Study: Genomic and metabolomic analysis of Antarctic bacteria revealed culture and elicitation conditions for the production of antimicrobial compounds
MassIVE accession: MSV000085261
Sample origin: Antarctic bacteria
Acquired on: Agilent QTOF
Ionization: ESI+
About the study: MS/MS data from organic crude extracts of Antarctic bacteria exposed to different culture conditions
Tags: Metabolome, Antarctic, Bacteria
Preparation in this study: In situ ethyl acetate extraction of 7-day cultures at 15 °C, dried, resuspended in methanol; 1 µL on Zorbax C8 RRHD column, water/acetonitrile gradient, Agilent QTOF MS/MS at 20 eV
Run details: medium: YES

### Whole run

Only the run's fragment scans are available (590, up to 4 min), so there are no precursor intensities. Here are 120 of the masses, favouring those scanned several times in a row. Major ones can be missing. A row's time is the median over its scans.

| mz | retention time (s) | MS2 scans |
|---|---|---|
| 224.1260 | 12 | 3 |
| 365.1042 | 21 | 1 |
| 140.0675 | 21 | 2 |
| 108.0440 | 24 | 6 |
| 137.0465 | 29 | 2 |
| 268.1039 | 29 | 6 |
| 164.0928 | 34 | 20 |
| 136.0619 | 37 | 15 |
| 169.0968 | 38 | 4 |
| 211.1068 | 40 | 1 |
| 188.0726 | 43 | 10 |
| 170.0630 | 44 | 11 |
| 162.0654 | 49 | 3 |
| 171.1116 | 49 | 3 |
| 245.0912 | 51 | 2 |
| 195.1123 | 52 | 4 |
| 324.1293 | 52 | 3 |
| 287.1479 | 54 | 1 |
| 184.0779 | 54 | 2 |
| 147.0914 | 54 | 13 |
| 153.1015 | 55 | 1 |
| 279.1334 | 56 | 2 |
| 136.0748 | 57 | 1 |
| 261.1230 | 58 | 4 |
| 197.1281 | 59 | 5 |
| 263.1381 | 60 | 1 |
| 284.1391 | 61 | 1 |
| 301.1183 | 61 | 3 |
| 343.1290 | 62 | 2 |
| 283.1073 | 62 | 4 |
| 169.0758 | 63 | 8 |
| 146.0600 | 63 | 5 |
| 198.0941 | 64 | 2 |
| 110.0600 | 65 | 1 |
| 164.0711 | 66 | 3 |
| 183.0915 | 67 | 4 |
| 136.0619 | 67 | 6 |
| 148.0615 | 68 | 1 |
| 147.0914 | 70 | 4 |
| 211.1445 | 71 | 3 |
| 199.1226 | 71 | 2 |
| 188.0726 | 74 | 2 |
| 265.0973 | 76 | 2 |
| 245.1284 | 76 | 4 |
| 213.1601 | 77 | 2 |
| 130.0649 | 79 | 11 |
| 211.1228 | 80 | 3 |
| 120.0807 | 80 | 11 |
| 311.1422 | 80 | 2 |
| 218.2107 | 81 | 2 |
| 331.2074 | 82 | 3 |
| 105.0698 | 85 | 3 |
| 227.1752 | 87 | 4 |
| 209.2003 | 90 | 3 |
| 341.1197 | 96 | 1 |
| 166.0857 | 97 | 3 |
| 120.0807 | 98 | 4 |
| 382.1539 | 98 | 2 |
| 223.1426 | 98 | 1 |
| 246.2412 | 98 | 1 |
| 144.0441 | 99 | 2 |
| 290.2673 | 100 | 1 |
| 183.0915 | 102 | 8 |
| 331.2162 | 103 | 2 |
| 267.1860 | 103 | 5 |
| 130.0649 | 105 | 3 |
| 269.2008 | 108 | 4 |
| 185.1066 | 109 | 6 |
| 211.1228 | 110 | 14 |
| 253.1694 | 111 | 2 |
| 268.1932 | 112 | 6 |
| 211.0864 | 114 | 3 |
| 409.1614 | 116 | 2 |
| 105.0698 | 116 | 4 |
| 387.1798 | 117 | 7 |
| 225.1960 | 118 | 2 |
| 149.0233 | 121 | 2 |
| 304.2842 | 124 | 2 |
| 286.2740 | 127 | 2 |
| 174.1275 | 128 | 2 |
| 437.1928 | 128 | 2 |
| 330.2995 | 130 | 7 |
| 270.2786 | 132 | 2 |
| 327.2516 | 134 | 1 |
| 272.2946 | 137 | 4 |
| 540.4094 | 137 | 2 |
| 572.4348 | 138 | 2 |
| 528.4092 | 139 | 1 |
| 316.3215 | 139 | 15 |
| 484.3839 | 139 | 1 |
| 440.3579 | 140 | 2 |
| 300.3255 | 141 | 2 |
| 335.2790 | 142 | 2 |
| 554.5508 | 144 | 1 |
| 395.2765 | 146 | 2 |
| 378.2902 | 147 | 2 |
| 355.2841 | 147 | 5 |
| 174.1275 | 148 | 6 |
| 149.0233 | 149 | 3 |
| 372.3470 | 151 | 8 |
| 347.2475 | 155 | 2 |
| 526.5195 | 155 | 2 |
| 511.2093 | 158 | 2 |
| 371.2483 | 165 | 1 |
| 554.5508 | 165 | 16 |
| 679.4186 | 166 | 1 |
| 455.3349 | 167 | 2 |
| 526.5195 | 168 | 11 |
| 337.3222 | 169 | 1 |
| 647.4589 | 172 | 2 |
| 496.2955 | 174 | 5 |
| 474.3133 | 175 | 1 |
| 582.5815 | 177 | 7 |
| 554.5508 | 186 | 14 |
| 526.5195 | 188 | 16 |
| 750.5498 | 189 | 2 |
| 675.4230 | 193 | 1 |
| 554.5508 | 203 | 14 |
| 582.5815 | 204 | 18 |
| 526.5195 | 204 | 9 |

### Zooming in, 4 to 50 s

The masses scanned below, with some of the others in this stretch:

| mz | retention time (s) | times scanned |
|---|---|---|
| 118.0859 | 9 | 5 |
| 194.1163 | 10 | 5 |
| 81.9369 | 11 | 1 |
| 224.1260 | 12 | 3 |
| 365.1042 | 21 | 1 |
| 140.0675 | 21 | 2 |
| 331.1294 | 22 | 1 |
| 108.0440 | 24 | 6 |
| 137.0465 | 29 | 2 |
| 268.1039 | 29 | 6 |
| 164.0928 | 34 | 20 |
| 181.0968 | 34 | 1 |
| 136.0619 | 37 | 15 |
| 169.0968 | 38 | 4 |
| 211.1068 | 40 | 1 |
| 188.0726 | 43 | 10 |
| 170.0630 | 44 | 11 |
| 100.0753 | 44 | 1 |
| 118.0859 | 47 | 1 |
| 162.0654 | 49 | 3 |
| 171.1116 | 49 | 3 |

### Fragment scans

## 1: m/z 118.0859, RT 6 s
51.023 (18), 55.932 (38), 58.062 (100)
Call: Tentative composition C5H12NO2+. A better scan would help confirm this. Much of the strong signal is not assigned to this ion.

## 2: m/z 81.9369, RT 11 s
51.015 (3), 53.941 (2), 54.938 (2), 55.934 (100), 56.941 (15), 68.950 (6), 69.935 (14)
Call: Reads as inorganic or metal-containing ion. Estimated probability 0.80.

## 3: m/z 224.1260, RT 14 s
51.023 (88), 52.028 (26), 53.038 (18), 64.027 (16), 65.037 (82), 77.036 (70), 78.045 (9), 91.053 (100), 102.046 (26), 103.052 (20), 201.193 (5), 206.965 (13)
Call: Tentative composition C12H18NO3+. A better scan would help confirm this. Estimated probability 0.87.
Annotated peaks:
- 51.023 C4H3+
- 53.038 C4H5+
- 65.037 C5H5+
- 91.053 C7H7+

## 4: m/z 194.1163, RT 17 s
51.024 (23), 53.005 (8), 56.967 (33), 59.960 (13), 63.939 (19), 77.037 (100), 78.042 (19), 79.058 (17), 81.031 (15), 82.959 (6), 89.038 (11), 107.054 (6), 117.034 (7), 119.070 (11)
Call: Ion formula C11H16NO2+; adduct and structure open. Estimated probability 0.99.
Annotated peaks:
- 51.024 C4H3+
- 77.037 C6H5+
- 89.038 C7H5+
- 117.034 C8H5O+

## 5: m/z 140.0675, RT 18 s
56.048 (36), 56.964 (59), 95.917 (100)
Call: Ion formula C5H11NNaO2+; adduct and structure open. Another ion of the same compound would help confirm this. Much of the strong signal is not assigned to this ion.

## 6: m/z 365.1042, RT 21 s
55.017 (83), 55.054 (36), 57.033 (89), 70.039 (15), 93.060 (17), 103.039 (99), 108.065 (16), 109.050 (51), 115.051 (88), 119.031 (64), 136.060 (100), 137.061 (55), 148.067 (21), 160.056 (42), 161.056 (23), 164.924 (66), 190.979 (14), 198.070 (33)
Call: Small ions: 57.033 C3H5O+, 55.054 C4H7+, 55.017 C3H3O+.

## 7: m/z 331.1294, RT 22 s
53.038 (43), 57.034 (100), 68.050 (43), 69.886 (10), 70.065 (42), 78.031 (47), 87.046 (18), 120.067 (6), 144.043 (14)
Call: Ranked ion formulas (unconfirmed): C17H19N2O5+, score 0.16. Small ions: 70.065 C4H8N+, 68.050 C4H6N+, 57.034 C3H5O+.

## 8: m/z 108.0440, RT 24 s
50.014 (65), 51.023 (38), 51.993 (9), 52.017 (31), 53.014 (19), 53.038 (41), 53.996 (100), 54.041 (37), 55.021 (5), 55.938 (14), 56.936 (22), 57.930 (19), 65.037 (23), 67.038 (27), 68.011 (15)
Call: Ion C6H6NO+, likely [M+H]+ of C6H5NO; structure open. Estimated probability 0.91.
Candidates for C6H5NO [M+H]+, with the chance of each:
- 5-methylidenepyridin-2-one, C=C1C=CC(=O)N=C1 0.05
- C=CC=CC(=O)C#N (in silico) 0.03
- 3-methylidenepyridin-2-one, C=C1C=CC=NC1=O 0.03
- not listed 0.89
Annotated peaks:
- 51.023 C4H3+ (C2H3NO lost)
- 52.017 C3H2N+ (C3H4O lost)
- 53.038 C4H5+ (C2HNO lost)
- 53.996 C2NO+ (C4H6 lost)
- 68.011 C3H2NO+ (C3H4 lost)

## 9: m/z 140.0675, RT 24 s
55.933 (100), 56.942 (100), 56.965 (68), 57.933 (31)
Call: Reads as inorganic or metal-containing ion. Estimated probability 0.80.

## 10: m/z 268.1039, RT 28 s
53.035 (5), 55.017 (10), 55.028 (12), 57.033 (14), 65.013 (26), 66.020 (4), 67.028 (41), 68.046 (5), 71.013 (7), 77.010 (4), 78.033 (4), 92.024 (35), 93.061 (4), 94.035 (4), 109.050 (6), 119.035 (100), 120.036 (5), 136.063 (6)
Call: Level 3: C10H13N5O4 | [M+H]+ | Adenosine or isomer | Nc1ncnc2c1ncn2C1OC(CO)C(O)C1O.
Annotated peaks:
- 55.028 C2H3N2+
- 65.013 C3HN2+
- 67.028 C3H3N2+
- 71.013 C3H3O2+
- 92.024 C4H2N3+

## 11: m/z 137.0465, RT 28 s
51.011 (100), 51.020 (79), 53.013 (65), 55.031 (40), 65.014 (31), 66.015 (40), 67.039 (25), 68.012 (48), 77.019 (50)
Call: [M+H]+ of C5H4N4O; best candidate, uncertain: Allopurinol, Oc1ncnc2n[nH]cc12. Estimated probability 0.53.
Candidates for C5H4N4O [M+H]+, with the chance of each:
- Allopurinol, Oc1ncnc2n[nH]cc12 0.53
- not listed 0.47
Annotated peaks:
- 53.013 C2HN2+ (C3H4N2O lost)
- 65.014 C3HN2+ (C2H4N2O lost)
- 68.012 C3H2NO+ (C2H3N3 lost)

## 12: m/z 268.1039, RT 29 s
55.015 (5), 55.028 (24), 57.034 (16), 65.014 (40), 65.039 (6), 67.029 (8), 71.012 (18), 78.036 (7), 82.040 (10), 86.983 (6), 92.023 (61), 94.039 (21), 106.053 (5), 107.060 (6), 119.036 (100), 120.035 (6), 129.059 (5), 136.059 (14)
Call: Formula C10H13N5O4, ion [M+H]+. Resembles Adenosine (Nc1ncnc2c1ncn2C1OC(CO)C(O)C1O) but not peak for peak; possibly an isomer.
Annotated peaks:
- 55.028 C2H3N2+
- 65.014 C3HN2+
- 67.029 C3H3N2+
- 71.012 C3H3O2+
- 92.023 C4H2N3+
- 119.036 C5H3N4+

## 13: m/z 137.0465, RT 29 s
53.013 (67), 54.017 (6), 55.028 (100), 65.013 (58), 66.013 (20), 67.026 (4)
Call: Ion C5H5N4O+, likely [M+H]+ of C5H4N4O; structure open. Estimated probability 0.98.
Candidates for C5H4N4O [M+H]+, with the chance of each:
- Allopurinol, Oc1ncnc2n[nH]cc12 0.30
- Hypoxanthine, Oc1ncnc2nc[nH]c12 0.17
- 8H-purin-2-ol, Oc1ncc2c(n1)=NCN=2 0.15
- (5-formyl-2H-imidazol-4-yl)cyanamide, N#CNC1=NCN=C1C=O 0.14
- not listed 0.24
Annotated peaks:
- 53.013 C2HN2+ (C3H4N2O lost)
- 55.028 C2H3N2+ (C3H2N2O lost)
- 65.013 C3HN2+ (C2H4N2O lost)

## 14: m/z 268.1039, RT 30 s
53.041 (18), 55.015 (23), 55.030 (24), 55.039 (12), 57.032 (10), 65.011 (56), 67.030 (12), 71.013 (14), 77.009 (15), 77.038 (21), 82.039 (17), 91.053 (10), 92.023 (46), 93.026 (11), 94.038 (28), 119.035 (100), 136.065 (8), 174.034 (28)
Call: [M+H]+ of C10H13N5O4, probably Adenosine, Nc1ncnc2c1ncn2C1OC(CO)C(O)C1O. Estimated probability 0.75.
Candidates for C10H13N5O4 [M+H]+, with the chance of each:
- Adenosine, Nc1ncnc2c1ncn2C1OC(CO)C(O)C1O 0.75
- not listed 0.25
Annotated peaks:
- 55.030 C2H3N2+
- 67.030 C3H3N2+
- 71.013 C3H3O2+
- 77.038 C6H5+
- 82.039 C3H4N3+
- 91.053 C7H7+
- 92.023 C4H2N3+
- 94.038 C4H4N3+

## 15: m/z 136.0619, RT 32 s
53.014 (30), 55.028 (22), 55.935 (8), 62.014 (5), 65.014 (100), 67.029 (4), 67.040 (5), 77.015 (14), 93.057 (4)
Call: Ion formula C5H6N5+; adduct and structure open. Estimated probability 1.00.
Annotated peaks:
- 53.014 C2HN2+ (C3H5N3 lost)
- 55.028 C2H3N2+ (C3H3N3 lost)
- 65.014 C3HN2+ (C2H5N3 lost)
- 67.029 C3H3N2+ (C2H3N3 lost)

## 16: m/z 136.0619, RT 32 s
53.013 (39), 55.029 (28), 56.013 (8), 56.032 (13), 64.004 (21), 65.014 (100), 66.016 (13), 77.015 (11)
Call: Ion formula C5H6N5+; adduct and structure open. May be an in-source fragment. Estimated probability 1.00.
Annotated peaks:
- 53.013 C2HN2+ (C3H5N3 lost)
- 55.029 C2H3N2+ (C3H3N3 lost)
- 65.014 C3HN2+ (C2H5N3 lost)
- 77.015 C4HN2+ (CH5N3 lost)

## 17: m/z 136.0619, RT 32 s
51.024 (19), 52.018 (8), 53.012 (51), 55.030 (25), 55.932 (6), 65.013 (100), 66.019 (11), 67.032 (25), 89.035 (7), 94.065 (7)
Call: Ion formula C5H6N5+; adduct and structure open. May be an in-source fragment. Estimated probability 1.00.
Annotated peaks:
- 52.018 C3H2N+ (C2H4N4 lost)
- 53.012 C2HN2+ (C3H5N3 lost)
- 55.030 C2H3N2+ (C3H3N3 lost)
- 65.013 C3HN2+ (C2H5N3 lost)

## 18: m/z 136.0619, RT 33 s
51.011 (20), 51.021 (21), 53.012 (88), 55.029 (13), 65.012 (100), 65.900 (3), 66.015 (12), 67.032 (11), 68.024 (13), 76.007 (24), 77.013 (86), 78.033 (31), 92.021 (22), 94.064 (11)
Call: Ion formula C5H6N5+; adduct and structure open. May be an in-source fragment. Estimated probability 1.00.
Annotated peaks:
- 53.012 C2HN2+ (C3H5N3 lost)
- 55.029 C2H3N2+ (C3H3N3 lost)
- 65.012 C3HN2+ (C2H5N3 lost)
- 77.013 C4HN2+ (CH5N3 lost)

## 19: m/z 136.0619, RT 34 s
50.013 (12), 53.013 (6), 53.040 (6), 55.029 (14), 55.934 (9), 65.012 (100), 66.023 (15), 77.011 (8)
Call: Ion formula C5H6N5+; adduct and structure open. May be an in-source fragment. Estimated probability 1.00.
Annotated peaks:
- 53.013 C2HN2+ (C3H5N3 lost)
- 55.029 C2H3N2+ (C3H3N3 lost)
- 65.012 C3HN2+ (C2H5N3 lost)

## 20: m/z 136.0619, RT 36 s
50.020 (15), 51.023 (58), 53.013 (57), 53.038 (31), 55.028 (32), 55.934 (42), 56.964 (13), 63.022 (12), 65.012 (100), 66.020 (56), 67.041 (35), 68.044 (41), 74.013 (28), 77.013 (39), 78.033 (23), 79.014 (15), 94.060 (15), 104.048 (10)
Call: Ion formula C5H6N5+; adduct and structure open. Estimated probability 0.95.
Annotated peaks:
- 53.013 C2HN2+ (C3H5N3 lost)
- 55.028 C2H3N2+ (C3H3N3 lost)
- 65.012 C3HN2+ (C2H5N3 lost)
- 77.013 C4HN2+ (CH5N3 lost)

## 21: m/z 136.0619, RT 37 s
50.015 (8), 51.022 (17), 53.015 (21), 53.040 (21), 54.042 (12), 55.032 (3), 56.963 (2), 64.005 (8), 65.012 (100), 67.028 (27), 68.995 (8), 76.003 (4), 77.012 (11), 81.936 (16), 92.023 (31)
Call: Level 3: C5H5N5 | [M+H]+ | Adenine or isomer | Nc1ncnc2[nH]cnc12.
Annotated peaks:
- 53.015 C2HN2+ (C3H5N3 lost)
- 65.012 C3HN2+ (C2H5N3 lost)
- 67.028 C3H3N2+ (C2H3N3 lost)
- 77.012 C4HN2+ (CH5N3 lost)
- 92.023 C4H2N3+ (CH4N2 lost)

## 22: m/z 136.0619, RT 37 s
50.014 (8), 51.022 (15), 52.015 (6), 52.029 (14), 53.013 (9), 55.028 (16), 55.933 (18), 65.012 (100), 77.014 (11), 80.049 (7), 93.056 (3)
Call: Ion formula C5H6N5+; adduct and structure open. Estimated probability 1.00.
Annotated peaks:
- 53.013 C2HN2+ (C3H5N3 lost)
- 55.028 C2H3N2+ (C3H3N3 lost)
- 65.012 C3HN2+ (C2H5N3 lost)
- 77.014 C4HN2+ (CH5N3 lost)

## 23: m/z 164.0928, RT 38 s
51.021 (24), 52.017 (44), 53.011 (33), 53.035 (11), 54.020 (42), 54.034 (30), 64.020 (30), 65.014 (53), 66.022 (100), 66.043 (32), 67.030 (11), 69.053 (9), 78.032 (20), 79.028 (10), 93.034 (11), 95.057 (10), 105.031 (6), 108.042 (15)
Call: Ion C7H10N5+, likely [M+H]+ of C7H9N5; structure open. Estimated probability 0.94.
Candidates, with the chance of each:
- 6-dimethylaminopurine, CN(C)c1ncnc2nc[nH]c12 as [M+H]+ 0.43
- 3,9-dimethyladenine, Cn1cnc2c(N)nc[n+](C)c21 as [M]+ 0.09
- CN1N=N[N-][NH+]1c1ccccc1 as [M+H]+ 0.05
- not listed 0.43
Annotated peaks:
- 51.021 C4H3+
- 52.017 C3H2N+
- 54.034 C3H4N+
- 65.014 C3HN2+ (C4H9N3 lost)
- 67.030 C3H3N2+ (C4H7N3 lost)
- 78.032 C5H4N+ (C2H6N4 lost)
- 79.028 C4H3N2+ (C3H7N3 lost)

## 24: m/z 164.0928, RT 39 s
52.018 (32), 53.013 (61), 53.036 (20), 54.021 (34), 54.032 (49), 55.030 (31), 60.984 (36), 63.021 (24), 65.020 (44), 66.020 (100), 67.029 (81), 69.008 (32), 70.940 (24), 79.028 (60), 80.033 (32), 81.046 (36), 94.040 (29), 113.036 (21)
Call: Ion C7H10N5+, likely [M+H]+ of C7H9N5; structure open. Estimated probability 0.94.
Candidates, with the chance of each:
- 6-dimethylaminopurine, CN(C)c1ncnc2nc[nH]c12 as [M+H]+ 0.25
- 3,9-dimethyladenine, Cn1cnc2c(N)nc[n+](C)c21 as [M]+ 0.11
- not listed 0.64
Annotated peaks:
- 52.018 C3H2N+
- 53.013 C2HN2+
- 55.030 C2H3N2+
- 67.029 C3H3N2+ (C4H7N3 lost)
- 79.028 C4H3N2+ (C3H7N3 lost)
- 81.046 C4H5N2+ (C3H5N3 lost)
- 94.040 C4H4N3+ (C3H6N2 lost)

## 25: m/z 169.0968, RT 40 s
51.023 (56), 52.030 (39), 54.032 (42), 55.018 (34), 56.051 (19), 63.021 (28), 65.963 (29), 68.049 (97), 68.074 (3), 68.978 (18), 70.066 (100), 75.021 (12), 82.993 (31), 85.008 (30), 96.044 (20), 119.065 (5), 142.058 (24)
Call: Ion C8H13N2O2+, likely [M+H]+ of C8H12N2O2; structure open. Estimated probability 0.83.
Candidates for C8H12N2O2 [M+H]+, with the chance of each:
- CC1CN=C(C2=NCC(C)O2)O1 0.17
- CCN1C(=O)CN2C(=O)CCC12 0.06
- (5-pyrrolidin-2-yl-1,2-oxazol-3-yl)methanol, OCc1cc(C2CCCN2)on1 (in silico) 0.03
- not listed 0.74
Annotated peaks:
- 51.023 C4H3+
- 54.032 C3H4N+
- 55.018 C3H3O+
- 56.051 C3H6N+
- 68.049 C4H6N+
- 70.066 C4H8N+ (C4H5NO2 lost)
- 96.044 C5H6NO+ (C3H7NO lost)

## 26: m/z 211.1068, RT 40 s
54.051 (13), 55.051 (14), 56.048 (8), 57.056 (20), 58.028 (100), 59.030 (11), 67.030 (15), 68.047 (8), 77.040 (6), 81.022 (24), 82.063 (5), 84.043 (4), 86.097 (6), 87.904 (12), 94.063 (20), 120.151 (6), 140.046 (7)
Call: Tentative composition C10H15N2O3+. A better scan would help confirm this. Estimated probability 0.79.
Annotated peaks:
- 56.048 C3H6N+
- 58.028 C2H4NO+
- 67.030 C3H3N2+
- 77.040 C6H5+
- 82.063 C5H8N+
- 84.043 C4H6NO+
- 86.097 C5H12N+
- 94.063 C6H8N+

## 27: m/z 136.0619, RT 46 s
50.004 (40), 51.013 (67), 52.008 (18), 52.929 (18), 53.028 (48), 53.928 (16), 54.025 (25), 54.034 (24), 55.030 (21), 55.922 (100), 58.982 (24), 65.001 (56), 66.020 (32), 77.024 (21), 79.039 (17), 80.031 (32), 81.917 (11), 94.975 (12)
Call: Tentative composition C5H6N5+. A better scan would help confirm this. Much of the strong signal is not assigned to this ion.

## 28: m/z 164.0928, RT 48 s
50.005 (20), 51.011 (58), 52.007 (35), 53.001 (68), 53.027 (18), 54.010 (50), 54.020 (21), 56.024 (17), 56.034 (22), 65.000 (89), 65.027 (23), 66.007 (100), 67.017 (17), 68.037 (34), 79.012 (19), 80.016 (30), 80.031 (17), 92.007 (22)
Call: Ion formula C7H10N5+; adduct and structure open. A better scan would help confirm this. Much of the strong signal is not assigned to this ion.

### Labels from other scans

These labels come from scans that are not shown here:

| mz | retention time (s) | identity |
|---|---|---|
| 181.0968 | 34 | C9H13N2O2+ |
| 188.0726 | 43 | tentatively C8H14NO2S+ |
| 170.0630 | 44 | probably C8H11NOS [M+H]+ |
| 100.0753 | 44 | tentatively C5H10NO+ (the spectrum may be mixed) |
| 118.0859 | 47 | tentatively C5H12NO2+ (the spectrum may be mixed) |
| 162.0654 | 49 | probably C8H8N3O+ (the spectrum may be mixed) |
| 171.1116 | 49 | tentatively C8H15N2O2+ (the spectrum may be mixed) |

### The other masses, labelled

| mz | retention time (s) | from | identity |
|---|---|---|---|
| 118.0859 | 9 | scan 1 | tentatively C5H12NO2+ (the spectrum may be mixed) |
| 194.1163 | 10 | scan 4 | C11H16NO2+ |
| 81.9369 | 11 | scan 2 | probably an inorganic or metal-containing ion |
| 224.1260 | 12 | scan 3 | tentatively C12H18NO3+ |
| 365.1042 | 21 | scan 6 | unknown |
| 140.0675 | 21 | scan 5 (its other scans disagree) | probably C5H11NNaO2+ (the spectrum may be mixed) |
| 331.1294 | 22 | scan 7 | unknown |
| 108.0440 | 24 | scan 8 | probably C6H5NO [M+H]+ |
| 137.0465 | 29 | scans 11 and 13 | tentatively Allopurinol, C5H4N4O [M+H]+ |
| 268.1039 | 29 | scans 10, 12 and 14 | likely Adenosine, C10H13N5O4 [M+H]+ |
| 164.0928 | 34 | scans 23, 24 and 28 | probably C7H9N5 [M+H]+ |
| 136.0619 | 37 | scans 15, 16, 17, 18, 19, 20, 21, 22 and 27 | tentatively Adenine or an isomer, C5H5N5 [M+H]+ |
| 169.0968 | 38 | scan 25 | probably C8H12N2O2 [M+H]+ |
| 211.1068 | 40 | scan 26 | tentatively C10H15N2O3+ |